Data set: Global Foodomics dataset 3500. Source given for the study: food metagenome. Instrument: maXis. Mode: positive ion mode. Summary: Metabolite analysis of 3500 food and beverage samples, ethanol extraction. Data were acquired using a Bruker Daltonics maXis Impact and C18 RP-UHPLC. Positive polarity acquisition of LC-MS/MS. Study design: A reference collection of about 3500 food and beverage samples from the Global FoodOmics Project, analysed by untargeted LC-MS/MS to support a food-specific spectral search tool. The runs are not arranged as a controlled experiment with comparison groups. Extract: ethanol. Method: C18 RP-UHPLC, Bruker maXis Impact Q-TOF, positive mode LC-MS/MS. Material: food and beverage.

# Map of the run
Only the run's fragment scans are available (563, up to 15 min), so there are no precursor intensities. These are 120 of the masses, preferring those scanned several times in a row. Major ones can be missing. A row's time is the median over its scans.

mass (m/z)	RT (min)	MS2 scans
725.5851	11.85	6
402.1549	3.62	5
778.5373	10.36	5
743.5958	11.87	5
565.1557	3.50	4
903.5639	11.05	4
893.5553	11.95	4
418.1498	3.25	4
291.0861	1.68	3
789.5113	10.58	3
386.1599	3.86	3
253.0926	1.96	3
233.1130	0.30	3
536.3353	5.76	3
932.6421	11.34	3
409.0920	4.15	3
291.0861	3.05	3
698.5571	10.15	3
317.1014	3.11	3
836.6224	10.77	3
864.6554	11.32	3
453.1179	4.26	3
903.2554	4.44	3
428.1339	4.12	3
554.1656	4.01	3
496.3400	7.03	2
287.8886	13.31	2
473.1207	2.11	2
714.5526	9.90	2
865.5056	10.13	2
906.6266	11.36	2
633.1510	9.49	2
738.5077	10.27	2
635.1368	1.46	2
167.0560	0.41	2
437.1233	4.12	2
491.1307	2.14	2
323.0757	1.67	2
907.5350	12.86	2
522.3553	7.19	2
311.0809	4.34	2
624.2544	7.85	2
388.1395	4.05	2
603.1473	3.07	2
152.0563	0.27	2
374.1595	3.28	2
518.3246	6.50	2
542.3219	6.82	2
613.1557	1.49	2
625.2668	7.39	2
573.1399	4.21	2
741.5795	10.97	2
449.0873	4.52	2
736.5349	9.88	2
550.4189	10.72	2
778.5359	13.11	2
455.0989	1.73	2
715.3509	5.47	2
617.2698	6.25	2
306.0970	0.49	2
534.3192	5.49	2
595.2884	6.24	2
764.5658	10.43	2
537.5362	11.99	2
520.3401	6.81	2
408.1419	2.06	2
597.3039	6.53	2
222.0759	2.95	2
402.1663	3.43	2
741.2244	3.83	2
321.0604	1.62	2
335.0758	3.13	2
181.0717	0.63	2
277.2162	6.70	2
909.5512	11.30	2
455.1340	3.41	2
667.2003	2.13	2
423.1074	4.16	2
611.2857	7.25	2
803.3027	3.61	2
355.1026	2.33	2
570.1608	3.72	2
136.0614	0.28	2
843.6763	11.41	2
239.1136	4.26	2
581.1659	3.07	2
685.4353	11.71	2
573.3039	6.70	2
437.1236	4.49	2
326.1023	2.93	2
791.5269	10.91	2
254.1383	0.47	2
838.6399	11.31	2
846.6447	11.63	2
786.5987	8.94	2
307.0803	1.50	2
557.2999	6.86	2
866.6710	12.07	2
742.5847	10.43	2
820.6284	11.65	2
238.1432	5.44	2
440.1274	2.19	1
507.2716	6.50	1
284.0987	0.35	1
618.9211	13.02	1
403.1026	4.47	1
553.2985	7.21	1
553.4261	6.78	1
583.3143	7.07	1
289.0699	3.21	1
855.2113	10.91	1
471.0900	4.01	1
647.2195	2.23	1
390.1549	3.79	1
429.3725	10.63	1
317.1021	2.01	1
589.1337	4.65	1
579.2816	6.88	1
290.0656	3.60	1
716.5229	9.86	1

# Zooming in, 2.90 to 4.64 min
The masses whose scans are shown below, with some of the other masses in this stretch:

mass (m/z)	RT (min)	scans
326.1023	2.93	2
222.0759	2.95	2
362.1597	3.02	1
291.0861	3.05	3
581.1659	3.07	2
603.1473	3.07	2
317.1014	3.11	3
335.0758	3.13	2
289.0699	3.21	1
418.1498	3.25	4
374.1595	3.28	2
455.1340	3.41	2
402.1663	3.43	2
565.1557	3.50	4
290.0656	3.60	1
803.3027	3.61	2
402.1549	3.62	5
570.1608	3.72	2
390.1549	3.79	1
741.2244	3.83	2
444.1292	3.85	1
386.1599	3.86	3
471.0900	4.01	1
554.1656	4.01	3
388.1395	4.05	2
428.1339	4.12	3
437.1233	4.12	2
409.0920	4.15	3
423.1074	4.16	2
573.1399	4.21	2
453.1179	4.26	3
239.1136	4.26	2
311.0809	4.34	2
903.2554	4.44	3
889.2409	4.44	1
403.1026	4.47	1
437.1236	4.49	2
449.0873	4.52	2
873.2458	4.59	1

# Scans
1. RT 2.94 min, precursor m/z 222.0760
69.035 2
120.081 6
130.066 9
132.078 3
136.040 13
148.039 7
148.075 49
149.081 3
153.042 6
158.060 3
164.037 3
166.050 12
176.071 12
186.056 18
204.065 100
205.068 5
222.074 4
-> C11H12NO4+; most likely C11H11NO4 as [M+H]+. No structure assigned. Estimated probability 0.91.
Ranked candidates for C11H11NO4 [M+H]+:
- 2-hydroxy-5-(2-methylprop-2-enoylamino)benzoic acid, C=C(C)C(=O)Nc1ccc(O)c(C(=O)O)c1 (0.15)
- O=C1CCCNc2cc(C(=O)O)ccc2O1 (0.05)
- 5-[[(E)-but-2-enoyl]amino]-2-hydroxybenzoic acid, CC=CC(=O)Nc1ccc(O)c(C(=O)O)c1 (0.04)
- not listed (0.76)
Peaks:
- m/z 222.074 C11H12NO4+ precursor
- m/z 204.065 C11H10NO3+ loss of H2O
- m/z 176.071 C10H10NO2+ loss of CH2O2
- m/z 166.050 C8H8NO3+ loss of C3H4O
- m/z 148.075 C9H10NO+ loss of C2H2O3
- m/z 148.039 C8H6NO2+ loss of C3H6O2
- m/z 136.040 C7H6NO2+ loss of C4H6O2
- m/z 120.081 C8H10N+ loss of C3H2O4

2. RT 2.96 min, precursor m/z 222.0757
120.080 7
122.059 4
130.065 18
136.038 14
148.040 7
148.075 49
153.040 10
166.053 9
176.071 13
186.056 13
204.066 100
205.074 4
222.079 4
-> C11H12NO4+; most likely C11H11NO4 as [M+H]+. No structure assigned. Estimated probability 0.90.
Ranked candidates for C11H11NO4 [M+H]+:
- 2-hydroxy-5-(2-methylprop-2-enoylamino)benzoic acid, C=C(C)C(=O)Nc1ccc(O)c(C(=O)O)c1 (0.15)
- O=C1CCCNc2cc(C(=O)O)ccc2O1 (0.05)
- 5-[[(E)-but-2-enoyl]amino]-2-hydroxybenzoic acid, CC=CC(=O)Nc1ccc(O)c(C(=O)O)c1 (0.04)
- not listed (0.76)
Peaks:
- m/z 204.066 C11H10NO3+ loss of H2O
- m/z 176.071 C10H10NO2+ loss of CH2O2
- m/z 148.075 C9H10NO+ loss of C2H2O3
- m/z 148.040 C8H6NO2+ loss of C3H6O2
- m/z 136.038 C7H6NO2+ loss of C4H6O2
- m/z 130.065 C9H8N+ loss of C2H4O4
- m/z 120.080 C8H10N+ loss of C3H2O4

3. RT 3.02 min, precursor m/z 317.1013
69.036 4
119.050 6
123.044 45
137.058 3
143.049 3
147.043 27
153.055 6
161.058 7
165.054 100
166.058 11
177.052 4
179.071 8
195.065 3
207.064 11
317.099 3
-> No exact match. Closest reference: 3`,4,4`,5,7-Pentahydroxyflavan, Oc1cc(O)c2c(c1)OC(c1ccc(O)c(O)c1)CC2O ([M+H]+ 291.0863), shifted by +26.0157 (+C2H2). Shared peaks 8, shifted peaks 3. Formula C17H16O6, [M+H]+. Likely change: C2H2 more (two carbons and a double bond). The link is tentative.
Peaks:
- m/z 317.099 C17H17O6+ precursor
- m/z 207.064 C11H11O4+ loss of C6H6O2
- m/z 179.071 C10H11O3+ loss of C7H6O3
- m/z 165.054 C9H9O3+ loss of C8H8O3
- m/z 153.055 C8H9O3+ loss of C9H8O3
- m/z 147.043 C9H7O2+ loss of C8H10O4
- m/z 143.049 C10H7O+ loss of C7H10O5
- m/z 123.044 C7H7O2+ loss of C10H10O4

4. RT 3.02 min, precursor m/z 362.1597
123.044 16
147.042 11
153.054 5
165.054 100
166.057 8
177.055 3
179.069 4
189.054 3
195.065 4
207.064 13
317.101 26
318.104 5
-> The ion is C19H24NO6+. Estimated probability 0.95.
Peaks:
- m/z 317.101 C17H17O6+ loss of C2H7N
- m/z 207.064 C11H11O4+ loss of C8H13NO2
- m/z 165.054 C9H9O3+ loss of C10H15NO3
- m/z 153.054 C8H9O3+
- m/z 123.044 C7H7O2+

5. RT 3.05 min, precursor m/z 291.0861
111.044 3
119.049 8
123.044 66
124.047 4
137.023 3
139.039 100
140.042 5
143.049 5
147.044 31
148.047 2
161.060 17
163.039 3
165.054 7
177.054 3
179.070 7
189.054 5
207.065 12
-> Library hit: epicatechin; C15H14O6; [M+H]+; Oc1cc(O)c2c(c1)OC(c1ccc(O)c(O)c1)C(O)C2. The isomer 3`,4,4`,5,7-Pentahydroxyflavan (Oc1cc(O)c2c(c1)OC(c1ccc(O)c(O)c1)CC2O) fits about as well. (Phenylpropanoids and polyketides > Flavonoids).
Peaks:
- m/z 207.065 C11H11O4+ loss of C4H4O2
- m/z 189.054 C11H9O3+ loss of C4H6O3
- m/z 179.070 C10H11O3+ loss of C5H4O3
- m/z 177.054 C10H9O3+ loss of C5H6O3
- m/z 165.054 C9H9O3+ loss of C6H6O3
- m/z 163.039 C9H7O3+ loss of C6H8O3
- m/z 161.060 C10H9O2+ loss of C5H6O4
- m/z 147.044 C9H7O2+ loss of C6H8O4
- m/z 143.049 C10H7O+ loss of C5H8O5
- m/z 139.039 C7H7O3+ loss of C8H8O3
- m/z 137.023 C7H5O3+ loss of C8H10O3
- m/z 123.044 C7H7O2+ loss of C8H8O4
- m/z 119.049 C8H7O+ loss of C7H8O5
- m/z 111.044 C6H7O2+ loss of C9H8O4

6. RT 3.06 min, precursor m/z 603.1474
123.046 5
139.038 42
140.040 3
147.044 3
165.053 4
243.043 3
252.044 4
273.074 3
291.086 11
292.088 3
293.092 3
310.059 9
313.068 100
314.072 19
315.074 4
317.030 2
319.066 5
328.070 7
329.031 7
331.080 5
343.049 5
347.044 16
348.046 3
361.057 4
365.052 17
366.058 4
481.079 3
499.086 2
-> Elutes with scan 5, and the two masses fit one molecule, C15H14O6, as [M+H]+ there and [2M+Na]+ here. The ion is then C30H28NaO12+.
Peaks:
- m/z 361.057 C17H13O9+
- m/z 329.031 C16H9O8+
- m/z 319.066 C12H15O10+
- m/z 313.068 C15H14NaO6+
- m/z 291.086 C15H15O6+
- m/z 139.038 C7H7O3+

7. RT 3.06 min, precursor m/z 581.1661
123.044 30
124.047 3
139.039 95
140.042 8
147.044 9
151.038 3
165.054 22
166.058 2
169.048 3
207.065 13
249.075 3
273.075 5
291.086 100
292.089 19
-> Comes out with scan 5, and the two masses fit one molecule, C15H14O6, as [M+H]+ there and [2M+H]+ here. So this ion is probably C30H29O12+.
Peaks:
- m/z 291.086 C15H15O6+
- m/z 273.075 C15H13O5+
- m/z 207.065 C11H11O4+
- m/z 165.054 C9H9O3+
- m/z 147.044 C9H7O2+
- m/z 139.039 C7H7O3+
- m/z 123.044 C7H7O2+

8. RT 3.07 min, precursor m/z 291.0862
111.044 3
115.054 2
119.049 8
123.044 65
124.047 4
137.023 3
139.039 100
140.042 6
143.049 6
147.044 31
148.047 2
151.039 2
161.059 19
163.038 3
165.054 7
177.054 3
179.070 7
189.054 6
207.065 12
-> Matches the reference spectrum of epicatechin. Formula C15H14O6, ion [M+H]+, structure Oc1cc(O)c2c(c1)OC(c1ccc(O)c(O)c1)C(O)C2. The spectrum does not separate it from 3`,4,4`,5,7-Pentahydroxyflavan (Oc1cc(O)c2c(c1)OC(c1ccc(O)c(O)c1)CC2O). Class: Phenylpropanoids and polyketides > Flavonoids.
Peaks:
- m/z 207.065 C11H11O4+ loss of C4H4O2
- m/z 189.054 C11H9O3+ loss of C4H6O3
- m/z 179.070 C10H11O3+ loss of C5H4O3
- m/z 177.054 C10H9O3+ loss of C5H6O3
- m/z 165.054 C9H9O3+ loss of C6H6O3
- m/z 163.038 C9H7O3+ loss of C6H8O3
- m/z 161.059 C10H9O2+ loss of C5H6O4
- m/z 151.039 C8H7O3+ loss of C7H8O3
- m/z 147.044 C9H7O2+ loss of C6H8O4
- m/z 143.049 C10H7O+ loss of C5H8O5
- m/z 139.039 C7H7O3+ loss of C8H8O3
- m/z 137.023 C7H5O3+ loss of C8H10O3
- m/z 123.044 C7H7O2+ loss of C8H8O4
- m/z 119.049 C8H7O+ loss of C7H8O5
- m/z 115.054 C9H7+ loss of C6H8O6
- m/z 111.044 C6H7O2+ loss of C9H8O4

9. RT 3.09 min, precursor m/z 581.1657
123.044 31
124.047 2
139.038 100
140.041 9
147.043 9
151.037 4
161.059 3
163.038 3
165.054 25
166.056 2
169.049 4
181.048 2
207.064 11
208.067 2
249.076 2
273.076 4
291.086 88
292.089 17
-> Appears at about the same time as scan 5, and the two masses fit one molecule, C15H14O6, as [M+H]+ there and [2M+H]+ here. The ion is then C30H29O12+.
Peaks:
- m/z 291.086 C15H15O6+
- m/z 273.076 C15H13O5+
- m/z 207.064 C11H11O4+
- m/z 165.054 C9H9O3+
- m/z 147.043 C9H7O2+
- m/z 139.038 C7H7O3+
- m/z 123.044 C7H7O2+

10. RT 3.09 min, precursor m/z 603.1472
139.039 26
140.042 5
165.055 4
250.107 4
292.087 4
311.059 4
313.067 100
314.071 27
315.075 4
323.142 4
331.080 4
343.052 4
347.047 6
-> Appears at about the same time as scan 5, and the two masses fit one molecule, C15H14O6, as [M+H]+ there and [2M+Na]+ here. That would make the ion C30H28NaO12+.
Peaks:
- m/z 331.080 C17H15O7+
- m/z 313.067 C15H14NaO6+
- m/z 165.055 C9H9O3+
- m/z 139.039 C7H7O3+

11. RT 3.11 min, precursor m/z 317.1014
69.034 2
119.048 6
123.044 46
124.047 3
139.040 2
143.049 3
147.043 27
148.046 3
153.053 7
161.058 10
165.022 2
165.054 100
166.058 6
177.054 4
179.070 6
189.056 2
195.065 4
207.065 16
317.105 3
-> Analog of 3`,4,4`,5,7-Pentahydroxyflavan (Oc1cc(O)c2c(c1)OC(c1ccc(O)c(O)c1)CC2O); mass difference +26.0157, +C2H2. 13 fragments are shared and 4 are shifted. So [M+H]+ of C17H16O6. Most simply C2H2 more (two carbons and a double bond), position undetermined. The scaffold is a hypothesis.
Peaks:
- m/z 317.105 C17H17O6+ precursor
- m/z 207.065 C11H11O4+ loss of C6H6O2
- m/z 179.070 C10H11O3+ loss of C7H6O3
- m/z 177.054 C10H9O3+ loss of C7H8O3
- m/z 165.054 C9H9O3+ loss of C8H8O3
- m/z 147.043 C9H7O2+ loss of C8H10O4
- m/z 143.049 C10H7O+ loss of C7H10O5
- m/z 123.044 C7H7O2+ loss of C10H10O4
- m/z 119.048 C8H7O+ loss of C9H10O5

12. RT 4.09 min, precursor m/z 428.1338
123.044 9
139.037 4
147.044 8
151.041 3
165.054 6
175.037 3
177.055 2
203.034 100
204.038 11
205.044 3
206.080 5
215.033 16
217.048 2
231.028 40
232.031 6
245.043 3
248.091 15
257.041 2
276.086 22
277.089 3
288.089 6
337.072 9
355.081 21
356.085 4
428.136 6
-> C22H22NO8+; most likely C22H21NO8 as [M+H]+. No structure assigned. Estimated probability 0.91.
Peaks:
- m/z 428.136 C22H22NO8+ precursor
- m/z 355.081 C19H15O7+ loss of C3H7NO
- m/z 337.072 C19H13O6+ loss of C3H9NO2
- m/z 276.086 C14H14NO5+ loss of C8H8O3
- m/z 248.091 C13H14NO4+ loss of C9H8O4
- m/z 231.028 C12H7O5+ loss of C10H15NO3
- m/z 215.033 C12H7O4+
- m/z 206.080 C11H12NO3+
- m/z 203.034 C11H7O4+
- m/z 165.054 C9H9O3+
- m/z 147.044 C9H7O2+
- m/z 123.044 C7H7O2+

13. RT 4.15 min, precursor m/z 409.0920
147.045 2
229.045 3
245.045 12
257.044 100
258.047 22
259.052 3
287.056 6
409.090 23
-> C22H17O8+; most likely C22H16O8 as [M+H]+. No structure assigned. Estimated probability 0.98. Class: Flavonoids.
Ranked candidates for C22H17O8 [M]+:
- Oc1cc(O)c2cc3c4c(c(O)cc3[o+]c2c1)CC(O)C(c1ccc(O)c(O)c1)O4 (0.14)
- not listed (0.86)
Peaks:
- m/z 409.090 C22H17O8+ precursor
- m/z 287.056 C15H11O6+ loss of C7H6O2
- m/z 257.044 C14H9O5+ loss of C8H8O3
- m/z 245.045 C13H9O5+ loss of C9H8O3

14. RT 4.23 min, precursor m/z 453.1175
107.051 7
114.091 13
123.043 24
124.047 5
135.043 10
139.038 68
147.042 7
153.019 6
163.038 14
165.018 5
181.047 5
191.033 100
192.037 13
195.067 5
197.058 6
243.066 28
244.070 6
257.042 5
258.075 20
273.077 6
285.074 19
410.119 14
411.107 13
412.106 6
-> C24H21O9+; most likely C24H20O9 as [M+H]+. No structure assigned. Estimated probability 0.93. Class: Flavonoids.
Ranked candidates for C24H20O9 [M+H]+:
- Cinchonain-Ib, O=C1CC(c2ccc(O)c(O)c2)c2c(cc(O)c3c2OC(c2ccc(O)c(O)c2)C(O)C3)O1 (0.06)
- O=C1CC(c2ccc(O)cc2)c2c(cc(O)c3c2OC(c2cc(O)c(O)c(O)c2)C(O)C3)O1 (in silico) (0.04)
- not listed (0.90)
Peaks:
- m/z 411.107 C22H19O8+ loss of C2H2O
- m/z 285.074 C16H13O5+ loss of C8H8O4
- m/z 273.077 C15H13O5+ loss of C9H8O4
- m/z 243.066 C14H11O4+
- m/z 197.058 C13H9O2+
- m/z 191.033 C10H7O4+
- m/z 165.018 C8H5O4+
- m/z 163.038 C9H7O3+
- m/z 153.019 C7H5O4+
- m/z 139.038 C7H7O3+
- m/z 135.043 C8H7O2+
- m/z 123.043 C7H7O2+

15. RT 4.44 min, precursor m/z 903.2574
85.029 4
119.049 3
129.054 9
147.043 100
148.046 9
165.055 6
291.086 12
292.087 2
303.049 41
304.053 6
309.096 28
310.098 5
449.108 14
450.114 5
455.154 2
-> The ion is C42H47O22+. Estimated probability 0.99. Class: Flavonoids.
Peaks:
- m/z 449.108 C21H21O11+
- m/z 309.096 C15H17O7+
- m/z 303.049 C15H11O7+
- m/z 291.086 C15H15O6+
- m/z 165.055 C9H9O3+
- m/z 147.043 C9H7O2+
- m/z 129.054 C6H9O3+
- m/z 85.029 C4H5O2+

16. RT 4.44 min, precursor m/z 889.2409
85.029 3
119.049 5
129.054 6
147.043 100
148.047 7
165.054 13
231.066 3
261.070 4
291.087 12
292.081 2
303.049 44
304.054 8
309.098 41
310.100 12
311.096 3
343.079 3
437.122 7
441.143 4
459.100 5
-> [M+H]+ of C41H44O22. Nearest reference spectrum camelliquercetiside C, CC1OC(OCC2OC(Oc3c(-c4ccc(O)c(O)c4)oc4cc(O)cc(O)c4c3=O)C(OC(=O)C=Cc3ccc(O)cc3)C(OC3OCC(O)C(O)C3O)C2O)C(O)C(O)C1O; the fit is partial, so an isomer is as likely. Compound class: Phenylpropanoids and polyketides > Flavonoids.
Peaks:
- m/z 311.096 C11H19O10+
- m/z 309.098 C15H17O7+
- m/z 303.049 C15H11O7+
- m/z 291.087 C15H15O6+
- m/z 231.066 C13H11O4+
- m/z 165.054 C9H9O3+
- m/z 147.043 C9H7O2+
- m/z 129.054 C6H9O3+
- m/z 119.049 C8H7O+

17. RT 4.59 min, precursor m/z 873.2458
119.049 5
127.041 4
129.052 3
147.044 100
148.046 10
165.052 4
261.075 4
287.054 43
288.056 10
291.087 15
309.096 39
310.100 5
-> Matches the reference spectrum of camellikaempferoside A. Formula C41H44O21, ion [M+H]+, structure c1(O)ccc(-c2oc3cc(O)cc(O)c3c(=O)c2OC2OC(COC3OC(C)C(O)C(O)C3O)C(O)C(OC3OCC(O)C(O)C3O)C2OC(=O)C=Cc2ccc(O)cc2)cc1. A positional isomer or stereoisomer could give the same spectrum. Compound class: Phenylpropanoids and polyketides / Flavonoids.
Peaks:
- m/z 309.096 C15H17O7+
- m/z 291.087 C15H15O6+
- m/z 287.054 C15H11O6+
- m/z 261.075 C14H13O5+
- m/z 147.044 C9H7O2+
- m/z 119.049 C8H7O+

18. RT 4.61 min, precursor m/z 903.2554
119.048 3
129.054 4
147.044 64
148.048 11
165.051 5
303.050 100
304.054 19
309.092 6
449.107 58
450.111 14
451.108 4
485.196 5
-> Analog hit: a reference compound | CC1OC(OCC2OC(Oc3c(-c4ccc(O)cc4)oc4cc(OC5OC(C)C(O)C(O)C5O)cc(O)c4c3=O)C(O)C(O)C2OC(=O)C=Cc2ccc(O)cc2)C(O)C(O)C1O | [M+H]+ | delta +15.9949 | +O. (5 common, 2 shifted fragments) Formula C42H46O22, [M+H]+. Likely change: an extra oxygen (hydroxylated or oxidized form). Treat the relationship as a lead only.
Peaks:
- m/z 449.107 C21H21O11+
- m/z 309.092 C22H13O2+
- m/z 303.050 C15H11O7+
- m/z 147.044 C9H7O2+
- m/z 129.054 C6H9O3+

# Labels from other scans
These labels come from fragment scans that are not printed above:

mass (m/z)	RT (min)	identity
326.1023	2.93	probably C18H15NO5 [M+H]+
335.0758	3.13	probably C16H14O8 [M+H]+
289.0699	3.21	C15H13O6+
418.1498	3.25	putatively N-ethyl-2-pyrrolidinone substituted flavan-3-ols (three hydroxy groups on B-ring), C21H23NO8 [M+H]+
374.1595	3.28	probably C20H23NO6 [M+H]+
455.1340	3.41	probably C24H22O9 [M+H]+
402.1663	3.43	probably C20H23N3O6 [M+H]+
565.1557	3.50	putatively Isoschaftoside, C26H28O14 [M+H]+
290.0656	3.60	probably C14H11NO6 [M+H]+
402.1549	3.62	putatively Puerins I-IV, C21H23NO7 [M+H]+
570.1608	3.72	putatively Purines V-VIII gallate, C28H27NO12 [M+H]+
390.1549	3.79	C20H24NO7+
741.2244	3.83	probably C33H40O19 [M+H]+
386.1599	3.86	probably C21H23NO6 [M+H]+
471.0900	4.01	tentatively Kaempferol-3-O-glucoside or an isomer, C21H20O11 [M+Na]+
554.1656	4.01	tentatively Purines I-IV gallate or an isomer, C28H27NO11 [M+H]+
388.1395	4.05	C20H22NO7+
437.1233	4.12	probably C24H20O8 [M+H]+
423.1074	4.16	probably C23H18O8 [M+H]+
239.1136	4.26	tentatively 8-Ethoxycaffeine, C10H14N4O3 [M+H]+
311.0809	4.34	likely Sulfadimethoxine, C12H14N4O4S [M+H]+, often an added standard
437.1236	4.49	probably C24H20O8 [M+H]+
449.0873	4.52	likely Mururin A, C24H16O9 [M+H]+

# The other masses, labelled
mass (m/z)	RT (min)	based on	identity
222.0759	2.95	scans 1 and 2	probably C11H11NO4 [M+H]+
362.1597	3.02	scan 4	C19H24NO6+
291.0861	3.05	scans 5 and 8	putatively epicatechin or an isomer, C15H14O6 [M+H]+
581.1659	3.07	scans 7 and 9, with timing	probably [2M+H]+ of the molecule that gives 291.0861 (putatively epicatechin or an isomer)
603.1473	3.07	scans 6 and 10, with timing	probably [2M+Na]+ of the molecule that gives 291.0861 (putatively epicatechin or an isomer)
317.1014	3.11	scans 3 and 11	probably C17H16O6 [M+H]+
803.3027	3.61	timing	probably [2M+H]+ of the molecule that gives 402.1549 (putatively Puerins I-IV)
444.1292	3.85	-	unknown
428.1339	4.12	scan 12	probably C22H21NO8 [M+H]+
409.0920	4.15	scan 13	probably C22H16O8 [M+H]+
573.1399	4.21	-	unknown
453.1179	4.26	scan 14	probably C24H20O9 [M+H]+
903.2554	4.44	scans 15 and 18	probably C42H46O22 [M+H]+
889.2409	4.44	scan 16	tentatively camelliquercetiside C or an isomer, C41H44O22 [M+H]+
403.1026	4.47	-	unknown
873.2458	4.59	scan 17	putatively camellikaempferoside A or an isomer, C41H44O21 [M+H]+

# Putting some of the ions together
- At 3.05 min, 3 masses probably come from one molecule, putatively epicatechin or an isomer (C15H14O6): 291.0861 [M+H]+, 581.1659 [2M+H]+ and 603.1473 [2M+Na]+.
- At 3.62 min, 2 masses probably come from one molecule, putatively Puerins I-IV (C21H23NO7): 402.1549 [M+H]+ and 803.3027 [2M+H]+.